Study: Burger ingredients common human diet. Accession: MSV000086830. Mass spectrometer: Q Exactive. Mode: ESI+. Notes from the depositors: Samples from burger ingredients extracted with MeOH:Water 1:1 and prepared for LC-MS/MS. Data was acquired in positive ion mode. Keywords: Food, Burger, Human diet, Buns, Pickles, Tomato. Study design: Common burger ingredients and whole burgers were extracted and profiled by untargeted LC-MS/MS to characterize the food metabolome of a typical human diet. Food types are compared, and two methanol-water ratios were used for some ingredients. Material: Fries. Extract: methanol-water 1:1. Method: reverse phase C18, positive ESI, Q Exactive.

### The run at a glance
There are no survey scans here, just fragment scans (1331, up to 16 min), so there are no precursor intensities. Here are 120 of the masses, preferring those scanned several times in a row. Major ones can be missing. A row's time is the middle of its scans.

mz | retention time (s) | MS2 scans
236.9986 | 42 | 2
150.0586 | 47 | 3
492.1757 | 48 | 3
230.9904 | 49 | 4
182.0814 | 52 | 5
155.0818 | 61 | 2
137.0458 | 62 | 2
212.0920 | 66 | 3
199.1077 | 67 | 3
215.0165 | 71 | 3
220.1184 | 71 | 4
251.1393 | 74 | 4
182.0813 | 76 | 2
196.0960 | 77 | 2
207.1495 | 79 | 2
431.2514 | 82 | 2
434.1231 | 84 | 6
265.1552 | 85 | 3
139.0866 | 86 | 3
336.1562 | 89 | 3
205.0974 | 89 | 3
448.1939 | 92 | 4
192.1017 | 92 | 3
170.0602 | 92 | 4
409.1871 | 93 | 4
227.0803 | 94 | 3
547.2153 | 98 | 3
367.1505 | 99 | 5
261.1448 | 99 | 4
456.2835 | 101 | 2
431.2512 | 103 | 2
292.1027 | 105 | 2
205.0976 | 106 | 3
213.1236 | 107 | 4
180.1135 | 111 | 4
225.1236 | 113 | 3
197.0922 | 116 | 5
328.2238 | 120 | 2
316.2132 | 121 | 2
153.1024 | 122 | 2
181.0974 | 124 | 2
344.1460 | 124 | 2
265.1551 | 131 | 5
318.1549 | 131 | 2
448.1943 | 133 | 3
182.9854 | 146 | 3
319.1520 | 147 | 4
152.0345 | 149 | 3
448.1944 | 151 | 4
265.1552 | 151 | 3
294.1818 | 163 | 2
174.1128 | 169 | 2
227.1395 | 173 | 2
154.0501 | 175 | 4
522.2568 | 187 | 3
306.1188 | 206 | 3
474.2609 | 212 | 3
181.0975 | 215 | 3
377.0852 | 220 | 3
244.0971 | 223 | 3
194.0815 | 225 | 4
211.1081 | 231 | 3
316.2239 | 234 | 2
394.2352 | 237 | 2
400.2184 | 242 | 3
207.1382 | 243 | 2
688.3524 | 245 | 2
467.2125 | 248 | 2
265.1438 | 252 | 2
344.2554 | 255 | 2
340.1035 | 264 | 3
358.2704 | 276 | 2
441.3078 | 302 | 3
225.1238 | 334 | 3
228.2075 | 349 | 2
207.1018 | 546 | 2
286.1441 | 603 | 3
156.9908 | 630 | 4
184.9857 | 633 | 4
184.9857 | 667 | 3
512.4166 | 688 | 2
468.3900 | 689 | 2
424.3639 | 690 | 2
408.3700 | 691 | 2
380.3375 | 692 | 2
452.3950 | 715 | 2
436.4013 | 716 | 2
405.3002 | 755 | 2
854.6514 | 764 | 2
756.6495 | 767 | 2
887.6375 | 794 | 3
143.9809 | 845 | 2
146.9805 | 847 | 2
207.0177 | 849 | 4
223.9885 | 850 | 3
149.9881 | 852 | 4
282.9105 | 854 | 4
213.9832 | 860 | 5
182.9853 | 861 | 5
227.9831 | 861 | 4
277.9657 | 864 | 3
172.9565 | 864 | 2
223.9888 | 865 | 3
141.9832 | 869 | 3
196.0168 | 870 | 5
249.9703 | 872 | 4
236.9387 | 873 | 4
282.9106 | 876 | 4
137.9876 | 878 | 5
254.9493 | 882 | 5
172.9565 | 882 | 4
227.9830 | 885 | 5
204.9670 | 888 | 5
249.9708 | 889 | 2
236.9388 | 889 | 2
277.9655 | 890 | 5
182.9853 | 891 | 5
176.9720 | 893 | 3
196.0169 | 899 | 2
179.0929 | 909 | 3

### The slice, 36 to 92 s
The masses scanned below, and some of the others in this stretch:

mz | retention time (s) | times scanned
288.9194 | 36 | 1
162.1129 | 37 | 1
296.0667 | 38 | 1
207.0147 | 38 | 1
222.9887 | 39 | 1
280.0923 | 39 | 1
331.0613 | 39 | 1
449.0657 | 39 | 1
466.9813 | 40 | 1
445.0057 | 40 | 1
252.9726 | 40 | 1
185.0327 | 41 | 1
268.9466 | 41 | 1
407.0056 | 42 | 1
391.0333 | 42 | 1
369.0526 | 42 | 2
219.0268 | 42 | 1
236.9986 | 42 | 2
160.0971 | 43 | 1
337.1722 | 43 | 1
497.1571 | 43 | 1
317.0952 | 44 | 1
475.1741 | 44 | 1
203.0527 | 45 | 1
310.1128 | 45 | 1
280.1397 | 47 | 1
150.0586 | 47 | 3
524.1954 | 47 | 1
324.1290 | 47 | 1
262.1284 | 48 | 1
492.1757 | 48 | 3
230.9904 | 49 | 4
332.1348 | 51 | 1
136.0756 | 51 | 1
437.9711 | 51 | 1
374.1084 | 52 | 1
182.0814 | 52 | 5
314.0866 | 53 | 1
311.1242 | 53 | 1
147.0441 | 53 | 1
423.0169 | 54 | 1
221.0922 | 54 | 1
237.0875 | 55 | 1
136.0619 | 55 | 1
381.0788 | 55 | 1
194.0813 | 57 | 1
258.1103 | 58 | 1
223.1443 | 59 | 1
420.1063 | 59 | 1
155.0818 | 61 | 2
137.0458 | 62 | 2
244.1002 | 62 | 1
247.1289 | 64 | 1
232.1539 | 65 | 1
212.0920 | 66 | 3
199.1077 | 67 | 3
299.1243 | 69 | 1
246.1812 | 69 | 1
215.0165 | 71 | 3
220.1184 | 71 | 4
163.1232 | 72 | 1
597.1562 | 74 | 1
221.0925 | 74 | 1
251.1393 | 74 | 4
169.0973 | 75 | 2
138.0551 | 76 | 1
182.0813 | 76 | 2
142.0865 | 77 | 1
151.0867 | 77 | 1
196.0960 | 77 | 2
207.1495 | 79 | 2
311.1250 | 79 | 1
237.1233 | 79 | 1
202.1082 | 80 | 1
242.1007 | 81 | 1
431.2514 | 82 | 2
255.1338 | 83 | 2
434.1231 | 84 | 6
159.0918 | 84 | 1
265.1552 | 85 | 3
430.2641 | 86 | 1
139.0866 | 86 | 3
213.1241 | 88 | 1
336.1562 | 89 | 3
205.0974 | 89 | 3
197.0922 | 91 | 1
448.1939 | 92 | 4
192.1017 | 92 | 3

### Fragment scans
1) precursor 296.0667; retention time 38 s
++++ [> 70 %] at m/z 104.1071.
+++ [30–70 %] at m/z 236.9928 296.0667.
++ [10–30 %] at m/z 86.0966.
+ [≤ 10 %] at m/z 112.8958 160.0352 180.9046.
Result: Likely Glycero-3-phosphocholine, C[N+](C)(C)CCOP(=O)([O-])OCC(O)CO (C8H20NO6P, [M+K]+). (p = 0.78).
Peak assignments: 296.0667 C8H20KNO6P+ (precursor) | 236.9928 C5H11KO6P+ (piece *CCOP(=O)([O-])OCC(O)CO) | 104.1071 C5H14NO+ choline | 86.0966 C5H12N+
Possible structures for C8H20NO6P [M+K]+ (probability): Glycero-3-phosphocholine, C[N+](C)(C)CCOP(=O)([O-])OCC(O)CO, p=0.78 | not listed, p=0.22

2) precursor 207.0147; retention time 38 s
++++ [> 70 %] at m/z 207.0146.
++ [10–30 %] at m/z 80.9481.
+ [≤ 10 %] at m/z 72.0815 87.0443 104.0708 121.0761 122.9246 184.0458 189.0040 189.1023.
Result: Ion formula probably C5H9KN2NaO3+. Another ion of the same compound would help confirm this.

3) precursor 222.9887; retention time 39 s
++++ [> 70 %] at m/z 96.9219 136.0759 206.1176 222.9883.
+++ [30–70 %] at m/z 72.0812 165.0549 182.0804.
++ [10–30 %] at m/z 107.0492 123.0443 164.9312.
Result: Unassigned.

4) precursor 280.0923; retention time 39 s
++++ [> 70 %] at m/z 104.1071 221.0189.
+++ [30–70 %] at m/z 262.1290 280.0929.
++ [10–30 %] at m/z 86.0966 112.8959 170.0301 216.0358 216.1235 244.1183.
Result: Comes out with scan 1, and the two masses fit one molecule, C8H20NO6P, as [M+K]+ there and [M+Na]+ here. [M+Na]+ of C8H20NO6P: Glycero-3-phosphocholine, C[N+](C)(C)CCOP(=O)([O-])OCC(O)CO. (p = 0.91). Likely class: Glycerophospholipids.
Peak assignments: 280.0929 C8H20NNaO6P+ (precursor) | 221.0189 C5H11NaO6P+ (piece *CCOP(=O)([O-])OCC(O)CO) | 104.1071 C5H14NO+ choline | 86.0966 C5H12N+
Possible structures for C8H20NO6P [M+Na]+ (probability): Glycero-3-phosphocholine, C[N+](C)(C)CCOP(=O)([O-])OCC(O)CO, p=0.91 | not listed, p=0.09

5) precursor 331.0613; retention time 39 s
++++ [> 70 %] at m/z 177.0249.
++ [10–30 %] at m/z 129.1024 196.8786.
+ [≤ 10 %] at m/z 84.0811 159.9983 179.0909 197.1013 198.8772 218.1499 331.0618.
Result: Small ions: 129.1024 C6H13N2O+, 84.0811 C5H10N+.

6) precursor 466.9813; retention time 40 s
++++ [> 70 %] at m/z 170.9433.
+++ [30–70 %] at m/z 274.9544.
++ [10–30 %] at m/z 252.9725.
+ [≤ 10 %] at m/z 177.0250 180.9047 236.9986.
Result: Likely inorganic or metal-containing ion. (p = 0.80)

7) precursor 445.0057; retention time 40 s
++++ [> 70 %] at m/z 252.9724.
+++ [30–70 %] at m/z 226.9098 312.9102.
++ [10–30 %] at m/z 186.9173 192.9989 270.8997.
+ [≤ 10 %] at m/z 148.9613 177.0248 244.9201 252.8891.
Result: Likely inorganic or metal-containing ion. (p = 0.80)

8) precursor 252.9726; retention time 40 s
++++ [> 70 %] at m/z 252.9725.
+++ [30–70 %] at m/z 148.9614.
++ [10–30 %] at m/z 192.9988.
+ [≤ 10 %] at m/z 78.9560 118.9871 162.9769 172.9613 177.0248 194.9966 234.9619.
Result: Ion C4H7NaO9P+, likely [M+Na]+ of C4H7O9P; structure open. (p = 0.89).
Peak assignments: 252.9725 C4H7NaO9P+ (precursor) | 234.9619 C4H5NaO8P+ (loss of H2O) | 172.9613 C3H3NaO5P+ (loss of CH4O4) | 162.9769 C2H5NaO5P+ (loss of C2H2O4) | 148.9614 CH3NaO5P+ | 118.9871 CH5NaO3P+

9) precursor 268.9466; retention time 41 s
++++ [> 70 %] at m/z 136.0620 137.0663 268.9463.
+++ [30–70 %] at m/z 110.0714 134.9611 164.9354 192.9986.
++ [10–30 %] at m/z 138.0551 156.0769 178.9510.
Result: Appears at about the same time as scan 8, and together they fit one molecule, C4H7O9P, as [M+Na]+ there and [M+K]+ here. Going by this scan only: No confident match or formula.

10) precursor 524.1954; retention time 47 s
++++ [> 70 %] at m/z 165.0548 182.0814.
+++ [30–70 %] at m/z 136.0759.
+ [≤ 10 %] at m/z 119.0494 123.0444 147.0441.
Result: Formula candidates: C19H35NNaO14+ 0.52; C25H34NO9S+ 0.41. The first would be C19H35NO14 as [M+Na]+. If C19H35NNaO14+: assigned product ions: 182.0814 C9H12NO3+, 165.0548 C9H9O3+, 147.0441 C9H7O2+, 136.0759 C8H10NO+, 123.0444 C7H7O2+, 119.0494 C8H7O+.

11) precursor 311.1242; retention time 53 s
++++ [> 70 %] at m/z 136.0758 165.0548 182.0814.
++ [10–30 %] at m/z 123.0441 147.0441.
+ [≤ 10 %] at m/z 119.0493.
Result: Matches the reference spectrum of Glutamyltyrosine. Formula C14H18N2O6, ion [M+H]+, structure C(N)(CCC(=O)NC(Cc1ccc(O)cc1)C(=O)O)C(=O)O. Class: Organic acids and derivatives / Carboxylic acids and derivatives.
Peak assignments: 182.0814 C9H12NO3+ (piece *NC(Cc1ccc(O)cc1)C(=O)O) | 165.0548 C9H9O3+ (piece *C(Cc1ccc(O)cc1)C(=O)O) | 147.0441 C9H7O2+ | 136.0758 C8H10NO+ tyrosine immonium | 123.0441 C7H7O2+ | 119.0493 C8H7O+

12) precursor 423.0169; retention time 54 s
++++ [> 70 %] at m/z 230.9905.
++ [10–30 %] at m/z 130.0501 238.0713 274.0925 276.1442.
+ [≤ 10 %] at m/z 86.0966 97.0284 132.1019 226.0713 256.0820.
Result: Small ions: 132.1019 C6H14NO2+, 130.0501 C5H8NO3+, 97.0284 C5H5O2+, 86.0966 C5H12N+.

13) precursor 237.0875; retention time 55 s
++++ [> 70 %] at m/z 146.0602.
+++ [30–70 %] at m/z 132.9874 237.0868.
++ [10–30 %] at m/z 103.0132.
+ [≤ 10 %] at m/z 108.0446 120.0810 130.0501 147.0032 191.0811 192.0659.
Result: Likely Formylkynurenine, NC(CC(=O)c1ccccc1NC=O)C(=O)O (C11H12N2O4, [M+H]+). (p = 0.82).
Peak assignments: 237.0868 C11H13N2O4+ (precursor) | 192.0659 C10H10NO3+ (loss of CH3NO) | 191.0811 C10H11N2O2+ (loss of CH2O2) | 146.0602 C9H8NO+ (loss of C2H5NO3) | 130.0501 C5H8NO3+ | 120.0810 C8H10N+ | 108.0446 C6H6NO+ | 103.0132 C2H3N2O3+
Possible structures for C11H12N2O4 [M+H]+ (probability): Formylkynurenine, NC(CC(=O)c1ccccc1NC=O)C(=O)O, p=0.82 | 3-(3-hydroxy-2-oxo-2,3-dihydro-1H-indol-3-yl)-alanine, NC(CC1(O)C(=O)Nc2ccccc21)C(=O)O, p=0.04 | not listed, p=0.14

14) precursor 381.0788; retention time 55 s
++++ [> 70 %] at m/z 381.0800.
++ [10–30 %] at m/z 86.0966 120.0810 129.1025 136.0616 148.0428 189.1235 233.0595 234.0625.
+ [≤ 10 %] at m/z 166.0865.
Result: Small ions: 129.1025 C6H13N2O+, 120.0810 C8H10N+, 86.0966 C5H12N+.

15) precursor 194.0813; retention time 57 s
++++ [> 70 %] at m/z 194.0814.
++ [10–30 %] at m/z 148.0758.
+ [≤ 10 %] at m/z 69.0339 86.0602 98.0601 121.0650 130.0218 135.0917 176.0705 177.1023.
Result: Composition C10H12NO3+; not identified further. (p = 0.92).
Peak assignments: 194.0814 C10H12NO3+ (precursor) | 176.0705 C10H10NO2+ (loss of H2O) | 148.0758 C9H10NO+ (loss of CH2O2) | 121.0650 C8H9O+ (loss of C2H3NO2) | 98.0601 C5H8NO+ (loss of C5H4O2) | 86.0602 C4H8NO+ | 69.0339 C4H5O+
Possible structures for C10H13NO4 [M+H-H2O]+ (probability): 4-[[2-(furan-2-yl)-2-oxoethyl]amino]butanoic acid, O=C(O)CCCNCC(=O)c1ccco1, p=0.10 | not listed, p=0.90

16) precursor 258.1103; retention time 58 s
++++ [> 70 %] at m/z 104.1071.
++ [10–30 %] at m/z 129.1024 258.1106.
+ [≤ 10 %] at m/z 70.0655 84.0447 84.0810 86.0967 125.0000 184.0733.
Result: C8H21NO6P, [M]+: Glycero-3-phosphocholine or an isomer (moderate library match). C[N+](C)(C)CCOP(=O)(O)OCC(O)CO.
Peak assignments: 258.1106 C8H21NO6P+ (precursor) | 184.0733 C5H15NO4P+ (loss of C3H6O2) | 125.0000 C2H6O4P+ | 104.1071 C5H14NO+ | 86.0967 C5H12N+

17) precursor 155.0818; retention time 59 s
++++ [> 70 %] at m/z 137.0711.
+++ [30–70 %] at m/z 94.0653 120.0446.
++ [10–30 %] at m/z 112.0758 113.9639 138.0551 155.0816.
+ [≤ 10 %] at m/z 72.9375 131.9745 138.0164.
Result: Ion C7H11N2O2+, likely [M+H]+ of C7H10N2O2; structure open. (p = 0.74).
Peak assignments: 155.0816 C7H11N2O2+ (precursor) | 138.0551 C7H8NO2+ (loss of NH3) | 137.0711 C7H9N2O+ (loss of H2O) | 120.0446 C7H6NO+ (loss of H2O + NH3) | 112.0758 C6H10NO+ (loss of HNCO) | 94.0653 C6H8N+ (loss of CH3NO2)

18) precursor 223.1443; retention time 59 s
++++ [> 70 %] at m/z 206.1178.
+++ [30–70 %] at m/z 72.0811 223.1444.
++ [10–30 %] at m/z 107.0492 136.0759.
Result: Composition C12H19N2O2+; not identified further. (p = 1.00). Likely class: Benzene and substituted derivatives.
Peak assignments: 223.1444 C12H19N2O2+ (precursor) | 206.1178 C12H16NO2+ (loss of NH3) | 136.0759 C8H10NO+ (loss of C4H9NO) | 107.0492 C7H7O+ | 72.0811 C4H10N+

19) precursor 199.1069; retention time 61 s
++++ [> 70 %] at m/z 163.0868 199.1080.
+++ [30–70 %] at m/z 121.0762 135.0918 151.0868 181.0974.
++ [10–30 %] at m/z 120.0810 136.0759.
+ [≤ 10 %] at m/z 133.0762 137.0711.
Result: Ion C9H15N2O3+, likely [M+H]+ of C9H14N2O3; structure open. (p = 0.97). Likely class: Diazines.
Peak assignments: 199.1080 C9H15N2O3+ (precursor) | 181.0974 C9H13N2O2+ (loss of H2O) | 163.0868 C9H11N2O+ (loss of 2 H2O) | 151.0868 C8H11N2O+ (loss of CH4O2) | 137.0711 C7H9N2O+ (loss of C2H6O2) | 136.0759 C8H10NO+ (loss of CH5NO2) | 135.0918 C8H11N2+ (loss of CH2O2 + H2O) | 133.0762 C8H9N2+ | 121.0762 C7H9N2+ (loss of C2H6O3) | 120.0810 C8H10N+ (loss of CH5NO3)
Possible structures for C9H14N2O3 [M+H]+ (probability): 2-Methyl-3-(2',3',4'-trihydroxybutyl)pyrazine, Cc1nccnc1CC(O)C(O)CO, p=0.26 | 4-(6-methylpyrazin-2-yl)butane-1,2,3-triol, Cc1cncc(CC(O)C(O)CO)n1, p=0.22 | not listed, p=0.52

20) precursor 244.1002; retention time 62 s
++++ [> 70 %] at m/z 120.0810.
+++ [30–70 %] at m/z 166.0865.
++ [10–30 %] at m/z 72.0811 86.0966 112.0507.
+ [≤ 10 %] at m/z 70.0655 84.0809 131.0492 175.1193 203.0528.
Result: Formula candidates: C11H18NO3S+ 0.59. The first would be C11H17NO3S as [M+H]+. If C11H18NO3S+: assigned ions: 166.0865 C9H12NO2+, 120.0810 C8H10N+, 86.0966 C5H12N+, 84.0809 C5H10N+, 72.0811 C4H10N+, 70.0655 C4H8N+.

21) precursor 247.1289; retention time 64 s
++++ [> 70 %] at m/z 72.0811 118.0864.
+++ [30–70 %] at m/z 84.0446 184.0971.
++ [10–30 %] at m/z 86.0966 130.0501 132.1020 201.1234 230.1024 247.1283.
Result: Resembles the [M+H]+ spectrum of gamma-Glutamylleucine (CC(C)CC(NC(=O)CCC(N)C(=O)O)C(=O)O, m/z 261.1445); the precursor differs by -CH2. So [M+H]+ of C10H18N2O5. The scaffold is a hypothesis.
Peak assignments: 247.1283 C10H19N2O5+ (precursor) | 230.1024 C10H16NO5+ (loss of NH3) | 184.0971 C9H14NO3+ (loss of CH5NO2) | 132.1020 C6H14NO2+ | 130.0501 C5H8NO3+ | 118.0864 C5H12NO2+ | 86.0966 C5H12N+ | 84.0446 C4H6NO+ | 72.0811 C4H10N+

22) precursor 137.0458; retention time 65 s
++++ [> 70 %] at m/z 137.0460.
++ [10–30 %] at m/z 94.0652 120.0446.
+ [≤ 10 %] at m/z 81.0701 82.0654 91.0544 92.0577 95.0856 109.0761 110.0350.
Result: Ion C5H5N4O+, likely [M+H]+ of C5H4N4O; structure open.

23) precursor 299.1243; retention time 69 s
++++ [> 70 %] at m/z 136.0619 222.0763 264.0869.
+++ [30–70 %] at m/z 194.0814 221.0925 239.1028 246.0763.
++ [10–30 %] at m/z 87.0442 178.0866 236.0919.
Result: Composition C13H19N2O6+; not identified further. (p = 0.94).
Peak assignments: 264.0869 C13H14NO5+ (loss of H2O + NH3) | 246.0763 C13H12NO4+ (loss of 2 H2O + NH3) | 239.1028 C11H15N2O4+ (loss of C2H4O2) | 236.0919 C12H14NO4+ (loss of CH5NO2) | 222.0763 C11H12NO4+ (loss of C2H7NO2) | 221.0925 C11H13N2O3+ (loss of C2H6O3) | 194.0814 C10H12NO3+ | 178.0866 C10H12NO2+ | 87.0442 C4H7O2+

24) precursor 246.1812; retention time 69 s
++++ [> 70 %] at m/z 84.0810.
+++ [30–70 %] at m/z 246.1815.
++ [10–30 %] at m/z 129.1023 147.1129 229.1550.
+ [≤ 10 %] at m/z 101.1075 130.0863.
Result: Ion C11H24N3O3+, likely [M+H]+ of C11H23N3O3; structure open. (p = 0.99).
Peak assignments: 246.1815 C11H24N3O3+ (precursor) | 229.1550 C11H21N2O3+ (loss of NH3) | 147.1129 C6H15N2O2+ (loss of C5H9NO) | 130.0863 C6H12NO2+ | 129.1023 C6H13N2O+ | 101.1075 C5H13N2+ | 84.0810 C5H10N+

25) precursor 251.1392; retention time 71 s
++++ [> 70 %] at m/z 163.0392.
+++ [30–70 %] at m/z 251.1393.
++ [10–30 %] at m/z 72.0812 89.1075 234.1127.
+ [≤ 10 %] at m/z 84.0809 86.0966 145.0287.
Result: Formula C13H18N2O3, ion [M+H]+. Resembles Caffeoyl putrescin (NCCCCNC(=O)C=Cc1ccc(O)c(O)c1) but not peak for peak; possibly an isomer. Belongs to Phenylpropanoids and polyketides > Cinnamic acids and derivatives.
Peak assignments: 251.1393 C13H19N2O3+ (precursor) | 234.1127 C13H16NO3+ (loss of NH3) | 163.0392 C9H7O3+ (loss of C4H12N2) | 89.1075 C4H13N2+ | 72.0812 C4H10N+

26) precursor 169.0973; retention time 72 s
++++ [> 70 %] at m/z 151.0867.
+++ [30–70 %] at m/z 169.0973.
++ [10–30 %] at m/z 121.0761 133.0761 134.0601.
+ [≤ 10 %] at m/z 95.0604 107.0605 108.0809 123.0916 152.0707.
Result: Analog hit: 5-acetyl-2,6-dimethyl-2,3-dihydro-1H-pyridin-4-one | CC(=O)C1=C(C)NC(C)CC1=O | [M+H]+ | delta +0.9952 | +N -CH. Ion C8H13N2O2+, neutral C8H12N2O2. The link is tentative.
Peak assignments: 169.0973 C8H13N2O2+ (precursor) | 152.0707 C8H10NO2+ (loss of NH3) | 151.0867 C8H11N2O+ (loss of H2O) | 134.0601 C8H8NO+ (loss of H2O + NH3) | 133.0761 C8H9N2+ (loss of 2 H2O) | 123.0916 C7H11N2+ (loss of CH2O2) | 121.0761 C7H9N2+ (loss of CH4O2) | 108.0809 C7H10N+ (loss of CH3NO2) | 107.0605 C6H7N2+ (loss of C2H6O2) | 95.0604 C5H7N2+ (loss of C3H6O2)

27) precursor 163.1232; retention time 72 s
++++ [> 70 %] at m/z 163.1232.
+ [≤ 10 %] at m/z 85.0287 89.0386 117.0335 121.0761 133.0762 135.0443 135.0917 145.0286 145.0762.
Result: Composition C10H15N2+; not identified further. Another ion of the same compound would help confirm this.

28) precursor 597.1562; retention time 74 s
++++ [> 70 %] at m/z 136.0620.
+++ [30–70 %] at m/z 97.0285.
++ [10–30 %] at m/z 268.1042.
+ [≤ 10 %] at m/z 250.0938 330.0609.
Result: Tentatively Nc1ncnc2c1ncn2C1OC(COP(=O)(O)OC2C(CO)OC(n3cnc4c(N)ncnc43)C2O)C(O)C1O or a related isomer (C20H25N10O10P, [M+H]+). (p = 0.52). Likely class: Purine nucleotides.
Peak assignments: 136.0620 C5H6N5+ | 97.0285 C5H5O2+
Possible structures for C20H25N10O10P [M+H]+ (probability): Nc1ncnc2c1ncn2C1OC(COP(=O)(O)OC2C(CO)OC(n3cnc4c(N)ncnc43)C2O)C(O)C1O, p=0.32 | Nc1ncnc2c1ncn2C1OC(COP(=O)(O)OC2C(O)C(CO)OC2n2cnc3c(N)ncnc32)C(O)C1O, p=0.10 | Nc1ncnc2c1ncn2C1OC(COP(=O)(O)OCC2OC(n3cnc4c(N)ncnc43)C(O)C2O)C(O)C1O, p=0.04 | COC1OC(n2cnc3c(N)ncnc32)C(O)C1OP(=O)(O)OCC1OC(n2cnc3c(N)ncnc32)C(O)C1O, p=0.04 | not listed, p=0.50

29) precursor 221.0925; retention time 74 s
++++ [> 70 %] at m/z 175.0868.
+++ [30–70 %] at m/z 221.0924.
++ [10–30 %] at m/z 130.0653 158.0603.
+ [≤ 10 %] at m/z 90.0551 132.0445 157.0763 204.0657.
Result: [M+H]+ of C11H12N2O3; best candidate, uncertain: Oxindolylalanine, NC(CC1C(=O)Nc2ccccc21)C(=O)O. (p = 0.64). Likely class: Indoles and derivatives.
Peak assignments: 221.0924 C11H13N2O3+ (precursor) | 204.0657 C11H10NO3+ (loss of NH3) | 175.0868 C10H11N2O+ (loss of CH2O2) | 158.0603 C10H8NO+ (loss of CH5NO2) | 157.0763 C10H9N2+ (loss of CH2O2 + H2O) | 132.0445 C8H6NO+ (loss of C3H7NO2) | 130.0653 C9H8N+ (loss of C2H5NO3) | 90.0551 C3H8NO2+
Possible structures for C11H12N2O3 [M+H]+ (probability): Oxindolylalanine, NC(CC1C(=O)Nc2ccccc21)C(=O)O, p=0.64 | O=C(O)C1CC2c3ccccc3NOC2N1, p=0.04 | 2-(3-amino-2-oxo-3,4-dihydro-1H-quinolin-4-yl)acetic acid, NC1C(=O)Nc2ccccc2C1CC(=O)O, p=0.04 | O=C(O)C1CC2(O)c3ccccc3NC2N1, p=0.03 | not listed, p=0.25

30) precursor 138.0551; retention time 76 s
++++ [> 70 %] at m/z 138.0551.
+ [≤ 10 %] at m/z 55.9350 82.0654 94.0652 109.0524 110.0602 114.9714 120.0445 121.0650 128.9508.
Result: Composition C7H8NO2+; not identified further.

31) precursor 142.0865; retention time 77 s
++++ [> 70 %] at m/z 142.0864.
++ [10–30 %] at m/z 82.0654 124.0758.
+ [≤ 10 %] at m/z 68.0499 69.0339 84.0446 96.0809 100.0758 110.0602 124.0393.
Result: Composition C7H12NO2+; not identified further. (p = 0.99).
Peak assignments: 142.0864 C7H12NO2+ (precursor) | 124.0758 C7H10NO+ (loss of H2O) | 110.0602 C6H8NO+ (loss of CH4O) | 100.0758 C5H10NO+ (loss of C2H2O) | 96.0809 C6H10N+ (loss of CH2O2) | 84.0446 C4H6NO+ (loss of C3H6O) | 82.0654 C5H8N+ (loss of C2H4O2) | 69.0339 C4H5O+ (loss of C3H7NO) | 68.0499 C4H6N+ (loss of C3H6O2)

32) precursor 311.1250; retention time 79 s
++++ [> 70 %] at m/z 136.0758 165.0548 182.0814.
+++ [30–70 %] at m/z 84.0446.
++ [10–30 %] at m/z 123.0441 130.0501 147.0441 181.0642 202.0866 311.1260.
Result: [M+H]+, C14H18N2O6, NC(CCC(=O)NC(Cc1ccc(O)cc1)C(=O)O)C(=O)O, Glutamyltyrosine [level 2].
Peak assignments: 311.1260 C14H19N2O6+ (precursor) | 202.0866 C12H12NO2+ | 182.0814 C9H12NO3+ (piece *NC(Cc1ccc(O)cc1)C(=O)O) | 165.0548 C9H9O3+ (piece *C(Cc1ccc(O)cc1)C(=O)O) | 147.0441 C9H7O2+ | 136.0758 C8H10NO+ tyrosine immonium | 130.0501 C5H8NO3+ (piece *C(=O)CCC(N)C(=O)O) | 123.0441 C7H7O2+ | 84.0446 C4H6NO+

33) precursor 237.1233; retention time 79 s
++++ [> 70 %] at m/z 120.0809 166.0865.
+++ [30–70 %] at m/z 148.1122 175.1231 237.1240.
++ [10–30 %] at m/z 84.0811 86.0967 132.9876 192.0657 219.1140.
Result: Composition C12H17N2O3+; not identified further. (p = 0.96).
Peak assignments: 237.1240 C12H17N2O3+ (precursor) | 219.1140 C12H15N2O2+ (loss of H2O) | 192.0657 C10H10NO3+ (loss of C2H7N) | 175.1231 C11H15N2+ (loss of CH2O3) | 166.0865 C9H12NO2+ (loss of C3H5NO) | 148.1122 C10H14N+ (loss of C2H3NO3) | 120.0809 C8H10N+ | 86.0967 C5H12N+ | 84.0811 C5H10N+

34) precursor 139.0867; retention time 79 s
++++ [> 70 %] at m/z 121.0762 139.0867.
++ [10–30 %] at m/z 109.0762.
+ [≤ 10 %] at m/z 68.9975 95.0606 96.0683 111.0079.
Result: Ion C7H11N2O+, likely [M+H]+ of C7H10N2O; structure open. (p = 0.91).
Peak assignments: 139.0867 C7H11N2O+ (precursor) | 121.0762 C7H9N2+ (loss of H2O) | 109.0762 C6H9N2+ (loss of CH2O)
Possible structures for C7H10N2O [M+H]+ (probability): 2-(3-methylpyrazin-2-yl)ethanol, Cc1nccnc1CCO, p=0.30 | 2-(6-methylpyrazin-2-yl)ethanol, Cc1cncc(CCO)n1, p=0.21 | 2-(5-methylpyrazin-2-yl)ethanol, Cc1cnc(CCO)cn1, p=0.05 | 3-(2-methyl-1H-imidazol-5-yl)prop-2-en-1-ol, Cc1ncc(C=CCO)[nH]1, p=0.03 | not listed, p=0.41

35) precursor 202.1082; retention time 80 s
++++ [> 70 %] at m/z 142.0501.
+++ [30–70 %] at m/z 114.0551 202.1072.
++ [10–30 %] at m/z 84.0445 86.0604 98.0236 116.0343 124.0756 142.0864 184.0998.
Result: Composition C9H16NO4+; not identified further. (p = 1.00).
Peak assignments: 202.1072 C9H16NO4+ (precursor) | 142.0864 C7H12NO2+ (loss of C2H4O2) | 142.0501 C6H8NO3+ (loss of C3H8O) | 124.0756 C7H10NO+ (loss of C2H6O3) | 116.0343 C4H6NO3+ (loss of C5H10O) | 114.0551 C5H8NO2+ (loss of C4H8O2) | 98.0236 C4H4NO2+ | 86.0604 C4H8NO+ | 84.0445 C4H6NO+
Possible structures for C9H17NO5 [M+H-H2O]+ (probability): pantothenic acid, CC(C)(CO)C(O)C(=O)NCCC(=O)O, p=0.22 | not listed, p=0.78

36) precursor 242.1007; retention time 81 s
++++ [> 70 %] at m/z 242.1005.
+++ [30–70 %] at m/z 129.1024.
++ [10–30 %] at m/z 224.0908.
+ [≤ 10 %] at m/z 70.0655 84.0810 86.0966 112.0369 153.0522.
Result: Composition C9H17NNaO5+; not identified further.

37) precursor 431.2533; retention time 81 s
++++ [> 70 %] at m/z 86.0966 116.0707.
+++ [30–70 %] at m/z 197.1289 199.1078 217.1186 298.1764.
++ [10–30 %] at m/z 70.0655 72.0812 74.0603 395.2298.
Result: Small ions: 116.0707 C5H10NO2+, 86.0966 C5H12N+, 74.0603 C3H8NO+, 72.0812 C4H10N+, 70.0655 C4H8N+.

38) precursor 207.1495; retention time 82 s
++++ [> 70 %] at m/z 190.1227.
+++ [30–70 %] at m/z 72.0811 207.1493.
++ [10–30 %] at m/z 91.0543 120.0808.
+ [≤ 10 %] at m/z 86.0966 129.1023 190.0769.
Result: Ion C12H19N2O+, likely [M+H]+ of C12H18N2O; structure open. (p = 0.99). Likely class: Benzene and substituted derivatives.
Peak assignments: 207.1493 C12H19N2O+ (precursor) | 190.1227 C12H16NO+ (loss of NH3) | 129.1023 C6H13N2O+ (loss of C6H6) | 120.0808 C8H10N+ (loss of C4H9NO) | 91.0543 C7H7+ | 86.0966 C5H12N+ | 72.0811 C4H10N+
Possible structures for C12H18N2O [M+H]+ (probability): N-(4-aminobutyl)-2-phenylacetamide, NCCCCNC(=O)Cc1ccccc1 (in silico), p=0.22 | not listed, p=0.78

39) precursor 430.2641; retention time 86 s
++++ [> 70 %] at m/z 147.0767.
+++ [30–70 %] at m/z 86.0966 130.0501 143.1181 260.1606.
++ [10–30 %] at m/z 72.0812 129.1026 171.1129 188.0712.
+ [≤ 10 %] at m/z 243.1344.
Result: Ion C19H36N5O6+, likely [M+H]+ of C19H35N5O6; structure open. (p = 0.97). Likely class: Polypeptides.
Peak assignments: 260.1606 C11H22N3O4+ | 243.1344 C11H19N2O4+ | 188.0712 C11H10NO2+ | 171.1129 C8H15N2O2+ | 147.0767 C5H11N2O3+ | 143.1181 C7H15N2O+ | 130.0501 C5H8NO3+ | 129.1026 C6H13N2O+ | 86.0966 C5H12N+ | 72.0812 C4H10N+
Possible structures for C19H35N5O6 [M+H]+ (probability): CC(C)CC(NC(=O)C(NC(=O)C(C)N)C(C)C)C(=O)NC(CCC(N)=O)C(=O)O (in silico), p=0.09 | CCC(C)C(NC(=O)C(NC(=O)C(C)N)C(C)C)C(=O)NC(CCC(N)=O)C(=O)O (in silico), p=0.03 | not listed, p=0.88

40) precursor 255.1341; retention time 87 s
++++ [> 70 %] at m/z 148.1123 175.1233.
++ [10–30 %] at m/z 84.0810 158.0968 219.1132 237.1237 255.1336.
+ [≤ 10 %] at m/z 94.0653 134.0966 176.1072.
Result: [M+H]+ of C12H18N2O4; best candidate, uncertain: pyrraline, NC(CCCCn1c(C=O)ccc1CO)C(=O)O. (p = 0.70). Likely class: Carboxylic acids and derivatives.
Peak assignments: 255.1336 C12H19N2O4+ (precursor) | 237.1237 C12H17N2O3+ (loss of H2O) | 219.1132 C12H15N2O2+ (loss of 2 H2O) | 176.1072 C11H14NO+ (loss of CH5NO3) | 175.1233 C11H15N2+ (loss of CH4O4) | 158.0968 C11H12N+ | 148.1123 C10H14N+ | 134.0966 C9H12N+ | 94.0653 C6H8N+ | 84.0810 C5H10N+
Possible structures for C12H18N2O4 [M+H]+ (probability): pyrraline, NC(CCCCn1c(C=O)ccc1CO)C(=O)O, p=0.70 | NC(CCCCc1cc(CO)[nH]c1C=O)C(=O)O, p=0.04 | not listed, p=0.26

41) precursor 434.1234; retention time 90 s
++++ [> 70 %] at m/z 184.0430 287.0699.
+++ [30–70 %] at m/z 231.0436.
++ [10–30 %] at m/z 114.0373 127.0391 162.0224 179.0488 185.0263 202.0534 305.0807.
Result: Ion C16H24N3O9S+, likely [M+H]+ of C16H23N3O9S; structure open. (p = 0.76). Likely class: Carboxylic acids and derivatives.
Peak assignments: 305.0807 C11H17N2O6S+ | 287.0699 C11H15N2O5S+ | 231.0436 C8H11N2O4S+ | 202.0534 C8H12NO3S+ | 184.0430 C8H10NO2S+ | 162.0224 C5H8NO3S+ | 127.0391 C6H7O3+ | 114.0373 C5H8NS+

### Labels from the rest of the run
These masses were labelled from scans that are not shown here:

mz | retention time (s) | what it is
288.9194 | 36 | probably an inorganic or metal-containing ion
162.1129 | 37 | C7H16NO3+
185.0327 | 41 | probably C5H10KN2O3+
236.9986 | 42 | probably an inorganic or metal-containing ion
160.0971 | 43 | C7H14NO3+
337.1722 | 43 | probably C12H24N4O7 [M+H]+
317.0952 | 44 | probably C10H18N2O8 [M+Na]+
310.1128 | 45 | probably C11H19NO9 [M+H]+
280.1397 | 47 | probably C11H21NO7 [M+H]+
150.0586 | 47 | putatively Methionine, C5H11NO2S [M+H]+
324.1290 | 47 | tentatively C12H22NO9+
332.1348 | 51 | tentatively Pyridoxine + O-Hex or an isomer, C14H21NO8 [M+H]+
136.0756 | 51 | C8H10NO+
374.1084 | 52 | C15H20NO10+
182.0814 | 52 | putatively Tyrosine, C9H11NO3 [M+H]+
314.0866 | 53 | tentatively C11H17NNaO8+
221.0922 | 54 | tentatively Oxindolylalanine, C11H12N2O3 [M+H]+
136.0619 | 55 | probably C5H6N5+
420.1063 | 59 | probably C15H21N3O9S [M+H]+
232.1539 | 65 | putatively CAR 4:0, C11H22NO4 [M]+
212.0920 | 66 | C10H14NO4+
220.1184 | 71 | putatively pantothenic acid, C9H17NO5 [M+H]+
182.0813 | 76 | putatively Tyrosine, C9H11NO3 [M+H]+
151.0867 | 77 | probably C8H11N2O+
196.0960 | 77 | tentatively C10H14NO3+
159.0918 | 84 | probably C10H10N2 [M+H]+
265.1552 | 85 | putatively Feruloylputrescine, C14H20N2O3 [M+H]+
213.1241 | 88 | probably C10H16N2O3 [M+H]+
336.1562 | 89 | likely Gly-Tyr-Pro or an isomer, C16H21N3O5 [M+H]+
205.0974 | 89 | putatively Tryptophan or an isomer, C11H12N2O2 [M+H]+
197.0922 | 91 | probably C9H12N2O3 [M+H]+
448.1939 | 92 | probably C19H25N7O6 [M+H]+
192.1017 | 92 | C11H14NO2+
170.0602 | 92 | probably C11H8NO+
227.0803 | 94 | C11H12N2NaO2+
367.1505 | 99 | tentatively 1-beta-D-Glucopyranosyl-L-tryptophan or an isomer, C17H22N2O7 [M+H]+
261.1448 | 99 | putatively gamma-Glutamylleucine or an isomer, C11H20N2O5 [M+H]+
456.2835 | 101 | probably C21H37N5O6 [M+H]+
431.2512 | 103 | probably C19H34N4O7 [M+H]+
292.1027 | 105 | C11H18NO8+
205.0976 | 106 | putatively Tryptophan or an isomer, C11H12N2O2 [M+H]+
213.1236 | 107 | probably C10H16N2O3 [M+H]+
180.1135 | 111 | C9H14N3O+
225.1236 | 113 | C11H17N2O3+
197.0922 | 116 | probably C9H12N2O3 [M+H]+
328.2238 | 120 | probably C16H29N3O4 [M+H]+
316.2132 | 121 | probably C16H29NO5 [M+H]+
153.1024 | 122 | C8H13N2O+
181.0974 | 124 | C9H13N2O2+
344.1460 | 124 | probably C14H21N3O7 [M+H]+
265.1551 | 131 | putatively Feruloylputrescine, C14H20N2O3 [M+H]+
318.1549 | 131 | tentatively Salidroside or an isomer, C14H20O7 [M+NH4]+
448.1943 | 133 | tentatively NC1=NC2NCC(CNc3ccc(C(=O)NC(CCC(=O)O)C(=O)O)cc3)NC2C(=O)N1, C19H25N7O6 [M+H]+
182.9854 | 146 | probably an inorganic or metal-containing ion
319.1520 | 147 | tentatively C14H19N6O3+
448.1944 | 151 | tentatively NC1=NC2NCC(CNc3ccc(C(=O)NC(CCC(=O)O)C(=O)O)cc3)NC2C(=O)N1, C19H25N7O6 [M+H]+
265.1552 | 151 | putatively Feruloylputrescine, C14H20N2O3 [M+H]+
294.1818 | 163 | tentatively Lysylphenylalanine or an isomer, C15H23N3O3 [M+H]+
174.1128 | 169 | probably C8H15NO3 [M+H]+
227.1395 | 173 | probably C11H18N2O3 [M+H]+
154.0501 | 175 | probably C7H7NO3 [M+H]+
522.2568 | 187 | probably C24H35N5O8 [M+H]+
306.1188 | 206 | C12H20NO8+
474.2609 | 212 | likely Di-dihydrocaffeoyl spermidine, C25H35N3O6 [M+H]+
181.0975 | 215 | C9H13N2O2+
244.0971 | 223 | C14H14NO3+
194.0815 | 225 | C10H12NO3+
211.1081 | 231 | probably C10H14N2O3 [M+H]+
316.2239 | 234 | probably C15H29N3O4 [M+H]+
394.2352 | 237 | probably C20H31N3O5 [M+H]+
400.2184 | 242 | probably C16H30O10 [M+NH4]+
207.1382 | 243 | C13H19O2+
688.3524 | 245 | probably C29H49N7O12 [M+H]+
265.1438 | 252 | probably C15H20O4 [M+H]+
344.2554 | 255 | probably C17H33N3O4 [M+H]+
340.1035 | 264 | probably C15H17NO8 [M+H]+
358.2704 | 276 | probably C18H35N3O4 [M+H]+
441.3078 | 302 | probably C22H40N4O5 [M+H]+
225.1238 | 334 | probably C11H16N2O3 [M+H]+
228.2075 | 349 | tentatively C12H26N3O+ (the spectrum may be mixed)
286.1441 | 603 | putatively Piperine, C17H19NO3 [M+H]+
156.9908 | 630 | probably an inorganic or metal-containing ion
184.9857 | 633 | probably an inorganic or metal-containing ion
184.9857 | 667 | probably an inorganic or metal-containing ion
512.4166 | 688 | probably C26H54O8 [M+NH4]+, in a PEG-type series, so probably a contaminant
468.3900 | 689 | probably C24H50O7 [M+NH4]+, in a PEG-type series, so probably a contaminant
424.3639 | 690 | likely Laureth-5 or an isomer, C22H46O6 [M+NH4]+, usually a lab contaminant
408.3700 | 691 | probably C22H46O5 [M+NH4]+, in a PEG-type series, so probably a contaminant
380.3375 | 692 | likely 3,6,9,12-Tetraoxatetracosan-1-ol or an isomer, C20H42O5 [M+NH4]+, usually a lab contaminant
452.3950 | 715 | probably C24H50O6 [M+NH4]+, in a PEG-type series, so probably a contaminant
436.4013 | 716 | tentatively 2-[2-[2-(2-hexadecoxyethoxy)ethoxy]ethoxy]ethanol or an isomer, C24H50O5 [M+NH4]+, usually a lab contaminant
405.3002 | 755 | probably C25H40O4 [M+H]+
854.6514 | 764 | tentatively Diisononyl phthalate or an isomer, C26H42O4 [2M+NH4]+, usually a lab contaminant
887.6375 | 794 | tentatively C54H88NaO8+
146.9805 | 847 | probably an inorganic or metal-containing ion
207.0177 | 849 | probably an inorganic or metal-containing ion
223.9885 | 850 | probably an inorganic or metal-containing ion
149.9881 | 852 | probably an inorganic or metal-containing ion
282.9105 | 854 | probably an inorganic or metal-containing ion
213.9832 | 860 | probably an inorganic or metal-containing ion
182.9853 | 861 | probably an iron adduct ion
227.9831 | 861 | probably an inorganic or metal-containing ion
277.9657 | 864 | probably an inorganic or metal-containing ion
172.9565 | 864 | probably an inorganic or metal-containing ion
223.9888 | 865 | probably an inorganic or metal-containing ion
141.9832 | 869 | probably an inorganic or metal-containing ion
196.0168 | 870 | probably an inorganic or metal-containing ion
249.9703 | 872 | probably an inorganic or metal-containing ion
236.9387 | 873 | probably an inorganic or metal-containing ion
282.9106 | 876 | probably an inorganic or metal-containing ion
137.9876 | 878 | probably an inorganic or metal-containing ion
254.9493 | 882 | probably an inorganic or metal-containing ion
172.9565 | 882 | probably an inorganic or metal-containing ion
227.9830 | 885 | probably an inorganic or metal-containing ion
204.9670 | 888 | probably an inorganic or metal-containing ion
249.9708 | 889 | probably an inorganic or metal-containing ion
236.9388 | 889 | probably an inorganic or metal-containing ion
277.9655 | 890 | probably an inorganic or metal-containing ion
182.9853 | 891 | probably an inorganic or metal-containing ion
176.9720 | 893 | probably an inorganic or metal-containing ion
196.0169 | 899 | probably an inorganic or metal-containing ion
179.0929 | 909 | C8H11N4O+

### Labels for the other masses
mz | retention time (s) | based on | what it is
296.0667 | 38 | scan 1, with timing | probably [M+K]+ of the molecule that gives 280.0923 (Glycero-3-phosphocholine)
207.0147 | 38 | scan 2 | tentatively C5H9KN2NaO3+
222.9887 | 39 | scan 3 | unlabelled
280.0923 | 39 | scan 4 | Glycero-3-phosphocholine, C8H20NO6P [M+Na]+
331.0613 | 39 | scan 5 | unlabelled
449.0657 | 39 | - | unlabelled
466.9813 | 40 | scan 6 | probably an inorganic or metal-containing ion
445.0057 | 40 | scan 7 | probably an inorganic or metal-containing ion
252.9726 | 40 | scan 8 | probably C4H7O9P [M+Na]+
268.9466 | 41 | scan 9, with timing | probably [M+K]+ of the molecule that gives 252.9726 (C4H7O9P)
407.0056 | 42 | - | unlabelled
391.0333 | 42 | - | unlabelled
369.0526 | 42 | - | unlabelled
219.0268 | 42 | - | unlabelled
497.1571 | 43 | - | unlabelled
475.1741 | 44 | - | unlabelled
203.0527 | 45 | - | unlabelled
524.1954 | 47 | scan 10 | unlabelled
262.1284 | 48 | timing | probably [M+H-H2O]+ of the molecule that gives 280.1397 (C11H21NO7)
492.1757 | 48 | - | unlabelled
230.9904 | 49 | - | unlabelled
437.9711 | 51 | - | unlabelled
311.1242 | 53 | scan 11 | putatively Glutamyltyrosine, C14H18N2O6 [M+H]+
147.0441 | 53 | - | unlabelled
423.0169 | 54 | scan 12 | unlabelled
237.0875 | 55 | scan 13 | likely Formylkynurenine, C11H12N2O4 [M+H]+
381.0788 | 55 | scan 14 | unlabelled
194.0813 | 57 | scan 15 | C10H12NO3+
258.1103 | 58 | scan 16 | tentatively Glycero-3-phosphocholine or an isomer, C8H21NO6P [M]+
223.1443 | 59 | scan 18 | C12H19N2O2+
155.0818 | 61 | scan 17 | probably C7H10N2O2 [M+H]+
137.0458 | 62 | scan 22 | probably C5H4N4O [M+H]+
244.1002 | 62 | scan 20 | unlabelled
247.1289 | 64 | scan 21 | probably C10H18N2O5 [M+H]+
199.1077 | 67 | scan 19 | probably C9H14N2O3 [M+H]+
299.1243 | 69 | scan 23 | C13H19N2O6+
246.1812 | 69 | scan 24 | probably C11H23N3O3 [M+H]+
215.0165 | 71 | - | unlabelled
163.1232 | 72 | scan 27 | probably C10H15N2+
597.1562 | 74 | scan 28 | tentatively Nc1ncnc2c1ncn2C1OC(COP(=O)(O)OC2C(CO)OC(n3cnc4c(N)ncnc43)C2O)C(O)C1O or an isomer, C20H25N10O10P [M+H]+
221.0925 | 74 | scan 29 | tentatively Oxindolylalanine, C11H12N2O3 [M+H]+
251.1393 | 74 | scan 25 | tentatively Caffeoyl putrescin or an isomer, C13H18N2O3 [M+H]+
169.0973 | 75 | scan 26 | probably C8H12N2O2 [M+H]+
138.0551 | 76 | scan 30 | probably C7H8NO2+
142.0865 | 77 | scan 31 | C7H12NO2+
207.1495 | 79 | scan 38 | probably C12H18N2O [M+H]+
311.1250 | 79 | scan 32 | putatively Glutamyltyrosine, C14H18N2O6 [M+H]+
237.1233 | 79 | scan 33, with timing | probably [M+H-H2O]+ of the molecule that gives 255.1338 (tentatively pyrraline)
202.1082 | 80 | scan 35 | C9H16NO4+
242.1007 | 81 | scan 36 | probably C9H17NNaO5+
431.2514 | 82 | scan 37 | unlabelled
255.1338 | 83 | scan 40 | tentatively pyrraline, C12H18N2O4 [M+H]+
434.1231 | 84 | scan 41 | probably C16H23N3O9S [M+H]+
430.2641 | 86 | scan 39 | probably C19H35N5O6 [M+H]+
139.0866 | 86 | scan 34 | probably C7H10N2O [M+H]+
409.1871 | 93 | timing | probably [2M+H]+ of the molecule that gives 205.0974 (putatively Tryptophan or an isomer)
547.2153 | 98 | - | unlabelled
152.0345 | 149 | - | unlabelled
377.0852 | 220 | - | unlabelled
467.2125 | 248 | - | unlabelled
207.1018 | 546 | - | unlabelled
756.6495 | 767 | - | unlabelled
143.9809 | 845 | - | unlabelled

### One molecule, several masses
- At 39 s, 2 masses probably come from one molecule, Glycero-3-phosphocholine (C8H20NO6P): 280.0923 [M+Na]+ and 296.0667 [M+K]+.
- At 40 s, 2 masses probably come from one molecule, C4H7O9P: 252.9726 [M+Na]+ and 268.9466 [M+K]+.
- At 47 s, 2 masses probably come from one molecule, C11H21NO7: 280.1397 [M+H]+ and 262.1284 [M+H-H2O]+.
- At 83 s, 2 masses probably come from one molecule, tentatively pyrraline (C12H18N2O4): 255.1338 [M+H]+ and 237.1233 [M+H-H2O]+.
- At 89 s, 2 masses probably come from one molecule, putatively Tryptophan or an isomer (C11H12N2O2): 205.0974 [M+H]+ and 409.1871 [2M+H]+.